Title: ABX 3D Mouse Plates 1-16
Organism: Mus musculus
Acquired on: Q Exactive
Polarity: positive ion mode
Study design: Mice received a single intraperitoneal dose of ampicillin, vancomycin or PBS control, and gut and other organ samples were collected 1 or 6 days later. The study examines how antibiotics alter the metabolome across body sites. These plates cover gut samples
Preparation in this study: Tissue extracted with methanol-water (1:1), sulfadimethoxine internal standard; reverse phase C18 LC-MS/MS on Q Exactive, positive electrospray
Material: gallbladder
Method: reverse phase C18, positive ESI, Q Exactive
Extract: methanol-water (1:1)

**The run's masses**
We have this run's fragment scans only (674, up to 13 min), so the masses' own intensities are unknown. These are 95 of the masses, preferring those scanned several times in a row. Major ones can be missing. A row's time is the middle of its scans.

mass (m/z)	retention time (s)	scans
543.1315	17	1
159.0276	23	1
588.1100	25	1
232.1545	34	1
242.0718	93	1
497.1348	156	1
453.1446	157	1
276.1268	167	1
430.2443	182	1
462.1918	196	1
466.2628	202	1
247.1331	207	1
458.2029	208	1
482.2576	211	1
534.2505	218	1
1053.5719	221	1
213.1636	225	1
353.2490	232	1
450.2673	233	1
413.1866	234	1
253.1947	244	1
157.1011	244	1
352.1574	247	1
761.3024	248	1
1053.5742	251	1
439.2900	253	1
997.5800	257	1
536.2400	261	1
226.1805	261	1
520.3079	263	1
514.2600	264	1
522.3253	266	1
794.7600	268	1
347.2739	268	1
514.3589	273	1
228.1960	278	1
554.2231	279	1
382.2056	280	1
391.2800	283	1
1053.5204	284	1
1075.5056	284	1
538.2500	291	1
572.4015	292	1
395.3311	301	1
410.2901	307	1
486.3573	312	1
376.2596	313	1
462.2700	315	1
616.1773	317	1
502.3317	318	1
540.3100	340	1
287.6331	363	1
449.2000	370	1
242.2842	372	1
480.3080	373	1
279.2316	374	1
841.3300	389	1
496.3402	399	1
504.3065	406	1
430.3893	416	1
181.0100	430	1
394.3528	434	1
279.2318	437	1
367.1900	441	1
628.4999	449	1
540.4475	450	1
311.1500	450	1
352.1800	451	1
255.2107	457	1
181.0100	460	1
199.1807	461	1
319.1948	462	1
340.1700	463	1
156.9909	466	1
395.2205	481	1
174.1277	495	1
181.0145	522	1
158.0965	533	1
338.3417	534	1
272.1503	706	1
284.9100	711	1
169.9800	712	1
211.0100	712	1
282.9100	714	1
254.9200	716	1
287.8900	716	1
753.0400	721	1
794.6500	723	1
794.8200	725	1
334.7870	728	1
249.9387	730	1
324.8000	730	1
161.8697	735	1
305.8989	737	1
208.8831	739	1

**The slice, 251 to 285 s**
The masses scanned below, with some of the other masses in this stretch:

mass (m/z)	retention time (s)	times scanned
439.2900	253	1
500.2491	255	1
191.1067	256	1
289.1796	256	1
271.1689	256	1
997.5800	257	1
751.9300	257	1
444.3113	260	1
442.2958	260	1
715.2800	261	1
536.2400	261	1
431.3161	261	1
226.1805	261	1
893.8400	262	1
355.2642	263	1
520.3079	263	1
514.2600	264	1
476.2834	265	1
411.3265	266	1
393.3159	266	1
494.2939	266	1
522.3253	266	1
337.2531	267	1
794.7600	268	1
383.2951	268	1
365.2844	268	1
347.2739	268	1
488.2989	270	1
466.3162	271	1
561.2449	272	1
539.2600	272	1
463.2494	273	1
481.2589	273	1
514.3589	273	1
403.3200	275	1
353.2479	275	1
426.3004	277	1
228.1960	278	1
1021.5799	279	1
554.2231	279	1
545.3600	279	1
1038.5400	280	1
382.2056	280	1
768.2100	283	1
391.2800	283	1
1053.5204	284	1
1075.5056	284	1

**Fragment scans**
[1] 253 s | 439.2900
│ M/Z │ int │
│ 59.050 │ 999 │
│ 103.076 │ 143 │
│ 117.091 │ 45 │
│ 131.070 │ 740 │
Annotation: Ion C21H43O9+, likely [M+H]+ of C21H42O9; structure open.
Peaks: 59.050: C3H7O+; 103.076: C5H11O2+; 117.091: C6H13O2+; 131.070: C6H11O3+
Structure candidates for C21H42O9 [M+H]+, most likely first: CC(O)COC(C)COC(C)COC(C)COC(C)COC(C)COC(C)C(=O)O (in silico): 17%; CC(O)COC(C)COC(C)COC(C)COC(C)COC(C)COCCC(=O)O: 8%; none of these: 75%

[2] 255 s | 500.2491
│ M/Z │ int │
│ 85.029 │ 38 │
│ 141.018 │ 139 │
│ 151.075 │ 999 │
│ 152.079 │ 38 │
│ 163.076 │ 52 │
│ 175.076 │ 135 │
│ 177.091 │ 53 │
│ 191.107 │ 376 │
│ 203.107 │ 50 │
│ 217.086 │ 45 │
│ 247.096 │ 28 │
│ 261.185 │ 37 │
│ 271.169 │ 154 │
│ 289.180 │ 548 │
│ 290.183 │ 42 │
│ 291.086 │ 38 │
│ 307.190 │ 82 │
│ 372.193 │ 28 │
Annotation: Ion C24H38NO10+, likely [M+NH4]+ of C24H34O10; structure open.
Peaks: 141.018: C6H5O4+; 151.075: C9H11O2+; 163.076: C10H11O2+; 175.076: C11H11O2+; 177.091: C11H13O2+; 191.107: C12H15O2+; 203.107: C13H15O2+; 217.086: C13H13O3+; 271.169: C18H23O2+; 289.180: C18H25O3+; 307.190: C18H27O4+

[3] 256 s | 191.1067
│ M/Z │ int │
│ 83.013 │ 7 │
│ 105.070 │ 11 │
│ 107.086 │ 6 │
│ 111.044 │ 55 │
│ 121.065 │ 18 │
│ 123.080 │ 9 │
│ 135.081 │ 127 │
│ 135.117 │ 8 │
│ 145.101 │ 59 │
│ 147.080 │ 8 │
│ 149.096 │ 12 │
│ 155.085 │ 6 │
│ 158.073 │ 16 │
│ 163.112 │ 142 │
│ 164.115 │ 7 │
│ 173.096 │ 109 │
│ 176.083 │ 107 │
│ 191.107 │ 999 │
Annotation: Composition C12H15O2+; not identified further.
Peaks: 83.013: C4H3O2+; 105.070: C8H9+; 107.086: C8H11+; 111.044: C6H7O2+; 121.065: C8H9O+; 123.080: C8H11O+; 135.081: C9H11O+; 135.117: C10H15+; 145.101: C11H13+; 147.080: C10H11O+; 149.096: C10H13O+; 158.073: C11H10O+•; 163.112: C11H15O+; 173.096: C12H13O+; 176.083: C11H12O2+•; 191.107: precursor

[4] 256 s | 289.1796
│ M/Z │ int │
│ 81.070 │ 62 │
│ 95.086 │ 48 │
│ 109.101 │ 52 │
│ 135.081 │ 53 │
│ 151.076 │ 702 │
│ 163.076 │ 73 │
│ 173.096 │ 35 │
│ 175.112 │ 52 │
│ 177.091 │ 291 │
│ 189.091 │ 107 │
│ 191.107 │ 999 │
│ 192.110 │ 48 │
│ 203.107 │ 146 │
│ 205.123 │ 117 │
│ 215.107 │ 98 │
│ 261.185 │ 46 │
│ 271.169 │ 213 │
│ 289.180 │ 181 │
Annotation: Composition C18H25O3+; not identified further.
Peaks: 81.070: C6H9+; 95.086: C7H11+; 109.101: C8H13+; 135.081: C9H11O+; 151.076: C9H11O2+; 163.076: C10H11O2+; 175.112: C12H15O+; 177.091: C11H13O2+; 189.091: C12H13O2+; 191.107: C12H15O2+; 203.107: C13H15O2+; 205.123: C13H17O2+; 215.107: C14H15O2+; 261.185: C17H25O2+; 271.169: C18H23O2+; 289.180: precursor

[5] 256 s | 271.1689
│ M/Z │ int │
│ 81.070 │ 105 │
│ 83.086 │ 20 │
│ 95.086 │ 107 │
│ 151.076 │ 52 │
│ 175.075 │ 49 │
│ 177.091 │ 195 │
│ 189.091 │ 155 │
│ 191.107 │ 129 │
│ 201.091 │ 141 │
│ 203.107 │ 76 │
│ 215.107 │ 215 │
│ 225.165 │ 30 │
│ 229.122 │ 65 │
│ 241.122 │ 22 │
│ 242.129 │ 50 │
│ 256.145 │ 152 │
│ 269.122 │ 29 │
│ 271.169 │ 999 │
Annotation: Composition C18H23O2+; not identified further.
Peaks: 81.070: C6H9+; 83.086: C6H11+; 95.086: C7H11+; 151.076: C9H11O2+; 175.075: C11H11O2+; 177.091: C11H13O2+; 189.091: C12H13O2+; 191.107: C12H15O2+; 201.091: C13H13O2+; 203.107: C13H15O2+; 215.107: C14H15O2+; 225.165: C17H21+; 229.122: C15H17O2+; 241.122: C16H17O2+; 242.129: C16H18O2+•; 256.145: C17H20O2+•; 271.169: precursor

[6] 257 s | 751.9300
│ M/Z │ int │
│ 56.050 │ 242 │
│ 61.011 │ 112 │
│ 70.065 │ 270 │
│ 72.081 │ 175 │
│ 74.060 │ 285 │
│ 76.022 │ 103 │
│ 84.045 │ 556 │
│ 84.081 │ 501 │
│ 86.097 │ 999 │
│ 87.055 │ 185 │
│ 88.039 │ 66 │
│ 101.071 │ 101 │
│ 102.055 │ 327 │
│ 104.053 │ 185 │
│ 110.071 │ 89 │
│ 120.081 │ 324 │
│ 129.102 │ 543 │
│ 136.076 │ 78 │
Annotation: By mass alone: 136.076 C8H10NO+, 129.102 C6H13N2O+, 120.081 C8H10N+, 110.071 C5H8N3+, 102.055 C4H8NO2+, 101.071 C4H9N2O+, 88.039 C3H6NO2+, 87.055 C3H7N2O+, 86.097 C5H12N+, 84.081 C5H10N+, 84.045 C4H6NO+, 74.060 C3H8NO+, 72.081 C4H10N+, 70.065 C4H8N+, 56.050 C3H6N+. Possible markers: 120.081 (phenylalanine immonium), 86.097 (leucine or isoleucine immonium), 84.081 (lysine or pipecolate immonium).

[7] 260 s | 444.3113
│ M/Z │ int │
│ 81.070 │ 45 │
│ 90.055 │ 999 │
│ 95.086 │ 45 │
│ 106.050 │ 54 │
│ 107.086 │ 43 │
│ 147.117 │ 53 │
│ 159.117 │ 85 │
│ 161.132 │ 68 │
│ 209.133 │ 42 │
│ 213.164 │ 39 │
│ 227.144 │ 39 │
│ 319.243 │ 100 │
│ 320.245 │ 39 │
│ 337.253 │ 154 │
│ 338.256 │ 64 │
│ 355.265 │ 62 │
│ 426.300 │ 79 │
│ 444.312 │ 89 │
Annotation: Ion C27H42NO4+, likely [M+H-2H2O]+ of C27H45NO6; structure open.
Peaks: 81.070: C6H9+; 90.055: C3H8NO2+; 95.086: C7H11+; 106.050: C3H8NO3+; 107.086: C8H11+; 147.117: C11H15+; 159.117: C12H15+; 161.132: C12H17+; 209.133: C16H17+; 319.243: C24H31+; 337.253: C24H33O+; 355.265: C24H35O2+; 426.300: C27H40NO3+; 444.312: precursor
Structure candidates for C27H45NO6 [M+H-2H2O]+, most likely first: Ala-aMCA, CC(NC(=O)CCC(C)C1CCC2C3C(O)C(O)C4CC(O)CCC4(C)C3CCC12C)C(=O)O (in silico): 22%; none of these: 78%

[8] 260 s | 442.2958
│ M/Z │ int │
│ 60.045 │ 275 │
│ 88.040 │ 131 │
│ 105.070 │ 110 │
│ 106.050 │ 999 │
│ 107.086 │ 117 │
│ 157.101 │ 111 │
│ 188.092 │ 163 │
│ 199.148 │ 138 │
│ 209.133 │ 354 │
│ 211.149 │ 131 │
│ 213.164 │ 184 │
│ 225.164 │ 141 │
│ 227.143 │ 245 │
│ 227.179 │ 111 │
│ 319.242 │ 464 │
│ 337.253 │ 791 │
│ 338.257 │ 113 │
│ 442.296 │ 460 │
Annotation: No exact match. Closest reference: Ser-DCA, CC(CCC(=O)NC(CO)C(=O)O)C1CCC2C3CCC4CC(O)CCC4(C)C3CC(O)C12C ([M+H-2H2O]+ 444.3108), shifted by -2.0157 (-H2). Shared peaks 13, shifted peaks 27. Ion formula C27H40NO4+.
Peaks: 88.040: C3H6NO2+; 105.070: C8H9+; 106.050: C3H8NO3+; 107.086: C8H11+; 157.101: C12H13+; 188.092: C8H14NO4+; 199.148: C15H19+; 209.133: C16H17+; 211.149: C16H19+; 213.164: C16H21+; 225.164: C17H21+; 227.143: C16H19O+; 227.179: C17H23+; 319.242: C24H31+; 337.253: C24H33O+; 442.296: precursor

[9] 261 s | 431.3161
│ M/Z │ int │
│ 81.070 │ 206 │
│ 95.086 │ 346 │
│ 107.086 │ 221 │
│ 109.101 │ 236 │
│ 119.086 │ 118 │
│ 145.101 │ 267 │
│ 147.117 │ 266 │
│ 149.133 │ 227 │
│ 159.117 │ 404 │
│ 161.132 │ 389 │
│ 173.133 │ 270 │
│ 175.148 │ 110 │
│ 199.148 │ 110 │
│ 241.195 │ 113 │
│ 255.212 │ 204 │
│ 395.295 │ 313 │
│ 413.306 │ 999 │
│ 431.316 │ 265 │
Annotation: Composition C27H43O4+; not identified further.
Peaks: 81.070: C6H9+; 95.086: C7H11+; 107.086: C8H11+; 109.101: C8H13+; 119.086: C9H11+; 145.101: C11H13+; 147.117: C11H15+; 149.133: C11H17+; 159.117: C12H15+; 161.132: C12H17+; 173.133: C13H17+; 175.148: C13H19+; 199.148: C15H19+; 241.195: C18H25+; 255.212: C19H27+; 395.295: C27H39O2+; 413.306: C27H41O3+; 431.316: precursor

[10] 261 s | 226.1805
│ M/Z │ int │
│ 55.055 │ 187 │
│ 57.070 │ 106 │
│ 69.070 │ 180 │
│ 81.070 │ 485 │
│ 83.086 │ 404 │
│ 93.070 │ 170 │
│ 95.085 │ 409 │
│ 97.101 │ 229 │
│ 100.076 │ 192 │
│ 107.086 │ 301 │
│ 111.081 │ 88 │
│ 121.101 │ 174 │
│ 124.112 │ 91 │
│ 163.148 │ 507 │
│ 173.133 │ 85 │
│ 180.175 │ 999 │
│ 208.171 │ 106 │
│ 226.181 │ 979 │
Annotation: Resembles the [M+H-H2O]+ spectrum of FA 13:1;O2 (m/z 227.1642); the precursor differs by +HN -O. (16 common, 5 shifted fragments) Ion formula C13H24NO2+. Most simply O replaced by NH (such as acid to amide), position undetermined. Treat the relationship as a lead only.
Peaks: 55.055: C4H7+; 57.070: C4H9+; 69.070: C5H9+; 81.070: C6H9+; 83.086: C6H11+; 93.070: C7H9+; 95.085: C7H11+; 97.101: C7H13+; 100.076: C5H10NO+; 107.086: C8H11+; 111.081: C7H11O+; 121.101: C9H13+; 124.112: C8H14N+; 163.148: C12H19+; 180.175: C12H22N+; 226.181: precursor

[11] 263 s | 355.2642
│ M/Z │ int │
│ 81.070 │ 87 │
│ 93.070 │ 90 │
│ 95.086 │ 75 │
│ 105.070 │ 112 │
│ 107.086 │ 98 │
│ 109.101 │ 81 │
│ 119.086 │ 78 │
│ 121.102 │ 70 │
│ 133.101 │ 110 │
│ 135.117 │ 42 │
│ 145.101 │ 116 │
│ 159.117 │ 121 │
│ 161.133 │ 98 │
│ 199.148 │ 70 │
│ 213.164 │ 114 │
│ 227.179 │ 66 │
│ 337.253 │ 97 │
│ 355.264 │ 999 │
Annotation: Composition C24H35O2+; not identified further. Class: Steroids and steroid derivatives.
Peaks: 81.070: C6H9+; 93.070: C7H9+; 95.086: C7H11+; 105.070: C8H9+; 107.086: C8H11+; 109.101: C8H13+; 119.086: C9H11+; 121.102: C9H13+; 133.101: C10H13+; 135.117: C10H15+; 145.101: C11H13+; 159.117: C12H15+; 161.133: C12H17+; 199.148: C15H19+; 213.164: C16H21+; 227.179: C17H23+; 337.253: C24H33O+; 355.264: precursor

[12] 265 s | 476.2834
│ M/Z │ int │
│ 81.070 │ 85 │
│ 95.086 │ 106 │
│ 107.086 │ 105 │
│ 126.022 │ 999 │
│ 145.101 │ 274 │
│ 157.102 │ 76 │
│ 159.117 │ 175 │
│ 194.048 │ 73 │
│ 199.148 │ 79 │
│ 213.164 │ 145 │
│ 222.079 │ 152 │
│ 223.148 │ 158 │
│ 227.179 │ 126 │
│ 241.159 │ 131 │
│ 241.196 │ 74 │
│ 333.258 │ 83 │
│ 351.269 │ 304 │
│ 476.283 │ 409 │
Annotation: Level 3: related to the [M+H-2H2O]+ ion of (((7a,12b)-7,12-dihydroxy-24-oxocholan-24-yl)amino)ethanesulfonic acid, CC(CCC(=O)NCCS(=O)(=O)O)C1CCC2C3C(O)CC4CCCCC4(C)C3CC(O)C12C, with +C (+12.0000 Da). 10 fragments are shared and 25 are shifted. Ion formula C27H42NO4S+. The link is tentative.
Peaks: 81.070: C6H9+; 95.086: C7H11+; 107.086: C8H11+; 126.022: C2H8NO3S+; 145.101: C11H13+; 157.102: C12H13+; 159.117: C12H15+; 199.148: C15H19+; 213.164: C16H21+; 223.148: C17H19+; 227.179: C17H23+; 241.159: C17H21O+; 241.196: C18H25+; 333.258: C25H33+; 351.269: C25H35O+; 476.283: precursor

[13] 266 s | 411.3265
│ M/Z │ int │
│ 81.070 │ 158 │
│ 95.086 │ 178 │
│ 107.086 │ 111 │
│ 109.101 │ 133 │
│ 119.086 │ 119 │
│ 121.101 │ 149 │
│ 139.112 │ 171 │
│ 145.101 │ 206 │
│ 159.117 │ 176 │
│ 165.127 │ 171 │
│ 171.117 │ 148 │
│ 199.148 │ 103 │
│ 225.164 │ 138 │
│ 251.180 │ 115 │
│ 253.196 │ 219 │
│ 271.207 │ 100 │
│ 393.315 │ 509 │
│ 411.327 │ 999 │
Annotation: Composition C28H43O2+; not identified further.
Peaks: 81.070: C6H9+; 95.086: C7H11+; 107.086: C8H11+; 109.101: C8H13+; 119.086: C9H11+; 121.101: C9H13+; 139.112: C9H15O+; 145.101: C11H13+; 159.117: C12H15+; 165.127: C11H17O+; 171.117: C13H15+; 199.148: C15H19+; 225.164: C17H21+; 251.180: C19H23+; 253.196: C19H25+; 271.207: C19H27O+; 393.315: C28H41O+; 411.327: precursor

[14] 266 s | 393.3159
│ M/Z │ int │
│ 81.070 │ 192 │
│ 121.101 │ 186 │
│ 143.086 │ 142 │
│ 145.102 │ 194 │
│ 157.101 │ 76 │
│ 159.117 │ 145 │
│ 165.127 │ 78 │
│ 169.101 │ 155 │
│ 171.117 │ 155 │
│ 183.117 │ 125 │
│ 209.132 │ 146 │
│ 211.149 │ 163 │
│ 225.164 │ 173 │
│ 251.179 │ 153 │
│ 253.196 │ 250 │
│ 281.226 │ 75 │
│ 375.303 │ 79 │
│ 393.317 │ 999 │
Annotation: Formula only (level 4): ion C28H41O+; adduct uncertain.
Peaks: 81.070: C6H9+; 121.101: C9H13+; 143.086: C11H11+; 145.102: C11H13+; 157.101: C12H13+; 159.117: C12H15+; 165.127: C11H17O+; 169.101: C13H13+; 171.117: C13H15+; 183.117: C14H15+; 209.132: C16H17+; 211.149: C16H19+; 225.164: C17H21+; 251.179: C19H23+; 253.196: C19H25+; 281.226: C21H29+; 393.317: precursor

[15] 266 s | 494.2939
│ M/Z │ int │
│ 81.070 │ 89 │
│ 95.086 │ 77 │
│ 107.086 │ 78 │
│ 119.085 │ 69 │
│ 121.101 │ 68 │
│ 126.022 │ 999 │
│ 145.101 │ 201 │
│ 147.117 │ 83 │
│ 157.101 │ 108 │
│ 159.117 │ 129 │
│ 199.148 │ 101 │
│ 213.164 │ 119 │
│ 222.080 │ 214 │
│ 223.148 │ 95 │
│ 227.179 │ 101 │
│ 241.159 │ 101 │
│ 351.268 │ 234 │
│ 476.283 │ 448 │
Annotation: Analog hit: Taurocholic acid | CC(CCC(=O)NCCS(=O)(=O)O)C1CCC2C3C(O)CC4CC(O)CCC4(C)C3CC(O)C12C | [M+H-2H2O]+ | delta +14.0157 | +CH2. (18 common, 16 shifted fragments) That gives C27H44NO5S+. Reads as one more CH2 (methylated form or homolog). The scaffold is a hypothesis.
Peaks: 81.070: C6H9+; 95.086: C7H11+; 107.086: C8H11+; 119.085: C9H11+; 121.101: C9H13+; 126.022: C2H8NO3S+; 145.101: C11H13+; 147.117: C11H15+; 157.101: C12H13+; 159.117: C12H15+; 199.148: C15H19+; 213.164: C16H21+; 222.080: C8H16NO4S+; 223.148: C17H19+; 227.179: C17H23+; 241.159: C17H21O+; 351.268: C25H35O+; 476.283: C27H42NO4S+

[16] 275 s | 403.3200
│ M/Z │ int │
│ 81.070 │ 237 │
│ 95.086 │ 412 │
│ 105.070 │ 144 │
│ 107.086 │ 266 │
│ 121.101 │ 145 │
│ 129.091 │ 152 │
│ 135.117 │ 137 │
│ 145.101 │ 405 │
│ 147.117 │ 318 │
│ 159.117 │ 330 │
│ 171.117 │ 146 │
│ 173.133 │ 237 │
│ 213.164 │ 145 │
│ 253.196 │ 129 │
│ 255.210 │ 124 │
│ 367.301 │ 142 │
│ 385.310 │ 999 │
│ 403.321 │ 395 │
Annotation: Composition C26H43O3+; not identified further. Class: Steroids and steroid derivatives.
Peaks: 81.070: C6H9+; 95.086: C7H11+; 105.070: C8H9+; 107.086: C8H11+; 121.101: C9H13+; 129.091: C7H13O2+; 135.117: C10H15+; 145.101: C11H13+; 147.117: C11H15+; 159.117: C12H15+; 171.117: C13H15+; 173.133: C13H17+; 213.164: C16H21+; 255.210: C19H27+; 367.301: C26H39O+; 385.310: C26H41O2+; 403.321: precursor

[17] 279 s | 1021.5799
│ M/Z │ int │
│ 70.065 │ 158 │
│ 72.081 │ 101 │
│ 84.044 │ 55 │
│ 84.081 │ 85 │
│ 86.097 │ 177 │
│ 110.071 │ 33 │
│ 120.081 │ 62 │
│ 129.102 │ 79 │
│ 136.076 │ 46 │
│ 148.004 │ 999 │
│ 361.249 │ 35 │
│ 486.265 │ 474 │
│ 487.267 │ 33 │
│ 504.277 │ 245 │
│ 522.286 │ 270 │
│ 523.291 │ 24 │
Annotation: Composition C52H90N2NaO12S2+; not identified further. Class: Steroids and steroid derivatives.
Peaks: 70.065: C4H8N+; 72.081: C4H10N+; 84.044: C4H6NO+; 84.081: C5H10N+; 86.097: C5H12N+; 120.081: C8H10N+; 129.102: C6H13N2O+; 136.076: C8H10NO+

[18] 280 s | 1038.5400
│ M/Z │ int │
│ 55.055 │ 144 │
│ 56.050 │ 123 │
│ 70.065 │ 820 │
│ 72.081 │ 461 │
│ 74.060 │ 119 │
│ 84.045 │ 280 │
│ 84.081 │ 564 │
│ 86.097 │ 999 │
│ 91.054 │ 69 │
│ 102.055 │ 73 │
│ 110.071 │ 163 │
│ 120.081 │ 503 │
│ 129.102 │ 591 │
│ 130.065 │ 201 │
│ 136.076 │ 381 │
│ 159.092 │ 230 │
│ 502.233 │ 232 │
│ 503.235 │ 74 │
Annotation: By mass alone: 159.092 C10H11N2+, 136.076 C8H10NO+, 130.065 C9H8N+, 129.102 C6H13N2O+, 120.081 C8H10N+, 110.071 C5H8N3+, 102.055 C4H8NO2+, 91.054 C7H7+, 86.097 C5H12N+, 84.081 C5H10N+, 84.045 C4H6NO+, 74.060 C3H8NO+, 72.081 C4H10N+, 70.065 C4H8N+, 56.050 C3H6N+, 55.055 C4H7+. Possible markers: 159.092 (tryptophan immonium), 136.076 (tyrosine immonium), 130.065 (indole methylene).

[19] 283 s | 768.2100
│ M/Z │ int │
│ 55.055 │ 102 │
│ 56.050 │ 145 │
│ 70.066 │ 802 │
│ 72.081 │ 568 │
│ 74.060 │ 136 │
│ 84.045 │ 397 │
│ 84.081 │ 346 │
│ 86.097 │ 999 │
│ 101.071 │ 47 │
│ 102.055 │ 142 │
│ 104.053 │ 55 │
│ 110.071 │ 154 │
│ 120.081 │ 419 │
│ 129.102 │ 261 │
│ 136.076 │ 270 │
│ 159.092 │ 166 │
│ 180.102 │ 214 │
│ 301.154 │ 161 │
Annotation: By mass alone: 159.092 C10H11N2+, 136.076 C8H10NO+, 120.081 C8H10N+, 110.071 C5H8N3+, 102.055 C4H8NO2+, 86.097 C5H12N+, 84.081 C5H10N+, 84.045 C4H6NO+, 74.060 C3H8NO+, 72.081 C4H10N+, 70.066 C4H8N+, 56.050 C3H6N+, 55.055 C4H7+. Possible markers: 159.092 (tryptophan immonium), 136.076 (tyrosine immonium), 120.081 (phenylalanine immonium).

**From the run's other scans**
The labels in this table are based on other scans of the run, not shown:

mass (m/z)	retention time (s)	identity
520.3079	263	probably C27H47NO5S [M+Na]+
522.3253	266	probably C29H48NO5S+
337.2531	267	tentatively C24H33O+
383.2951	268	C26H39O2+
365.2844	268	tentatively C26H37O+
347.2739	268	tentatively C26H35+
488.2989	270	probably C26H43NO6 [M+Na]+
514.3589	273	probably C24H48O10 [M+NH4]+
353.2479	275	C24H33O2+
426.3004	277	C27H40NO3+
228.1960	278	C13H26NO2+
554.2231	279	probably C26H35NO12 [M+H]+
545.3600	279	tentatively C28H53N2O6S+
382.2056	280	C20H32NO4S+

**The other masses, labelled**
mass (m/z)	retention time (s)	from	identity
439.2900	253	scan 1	probably C21H42O9 [M+H]+
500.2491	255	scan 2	probably C24H34O10 [M+NH4]+
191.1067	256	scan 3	C12H15O2+
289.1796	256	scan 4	C18H25O3+
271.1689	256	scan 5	C18H23O2+
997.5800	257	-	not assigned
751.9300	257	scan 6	not assigned
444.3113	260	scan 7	probably C27H45NO6 [M+H-2H2O]+
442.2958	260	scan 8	C27H40NO4+
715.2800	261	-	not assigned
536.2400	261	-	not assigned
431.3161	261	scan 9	C27H43O4+
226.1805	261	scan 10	C13H24NO2+
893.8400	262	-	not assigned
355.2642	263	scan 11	C24H35O2+
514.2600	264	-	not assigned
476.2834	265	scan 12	C27H42NO4S+
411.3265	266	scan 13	C28H43O2+
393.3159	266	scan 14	C28H41O+
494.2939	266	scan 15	C27H44NO5S+
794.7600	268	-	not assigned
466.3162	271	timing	probably [M+H]+ of the molecule that gives 488.2989 (C26H43NO6)
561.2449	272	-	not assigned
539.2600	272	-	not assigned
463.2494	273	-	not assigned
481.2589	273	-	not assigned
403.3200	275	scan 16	C26H43O3+
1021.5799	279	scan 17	C52H90N2NaO12S2+
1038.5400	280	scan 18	not assigned
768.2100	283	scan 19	not assigned
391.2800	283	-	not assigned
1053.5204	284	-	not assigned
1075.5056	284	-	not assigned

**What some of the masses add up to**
- At 270 s, 2 masses probably come from one molecule, C26H43NO6: 488.2989 [M+Na]+ and 466.3162 [M+H]+.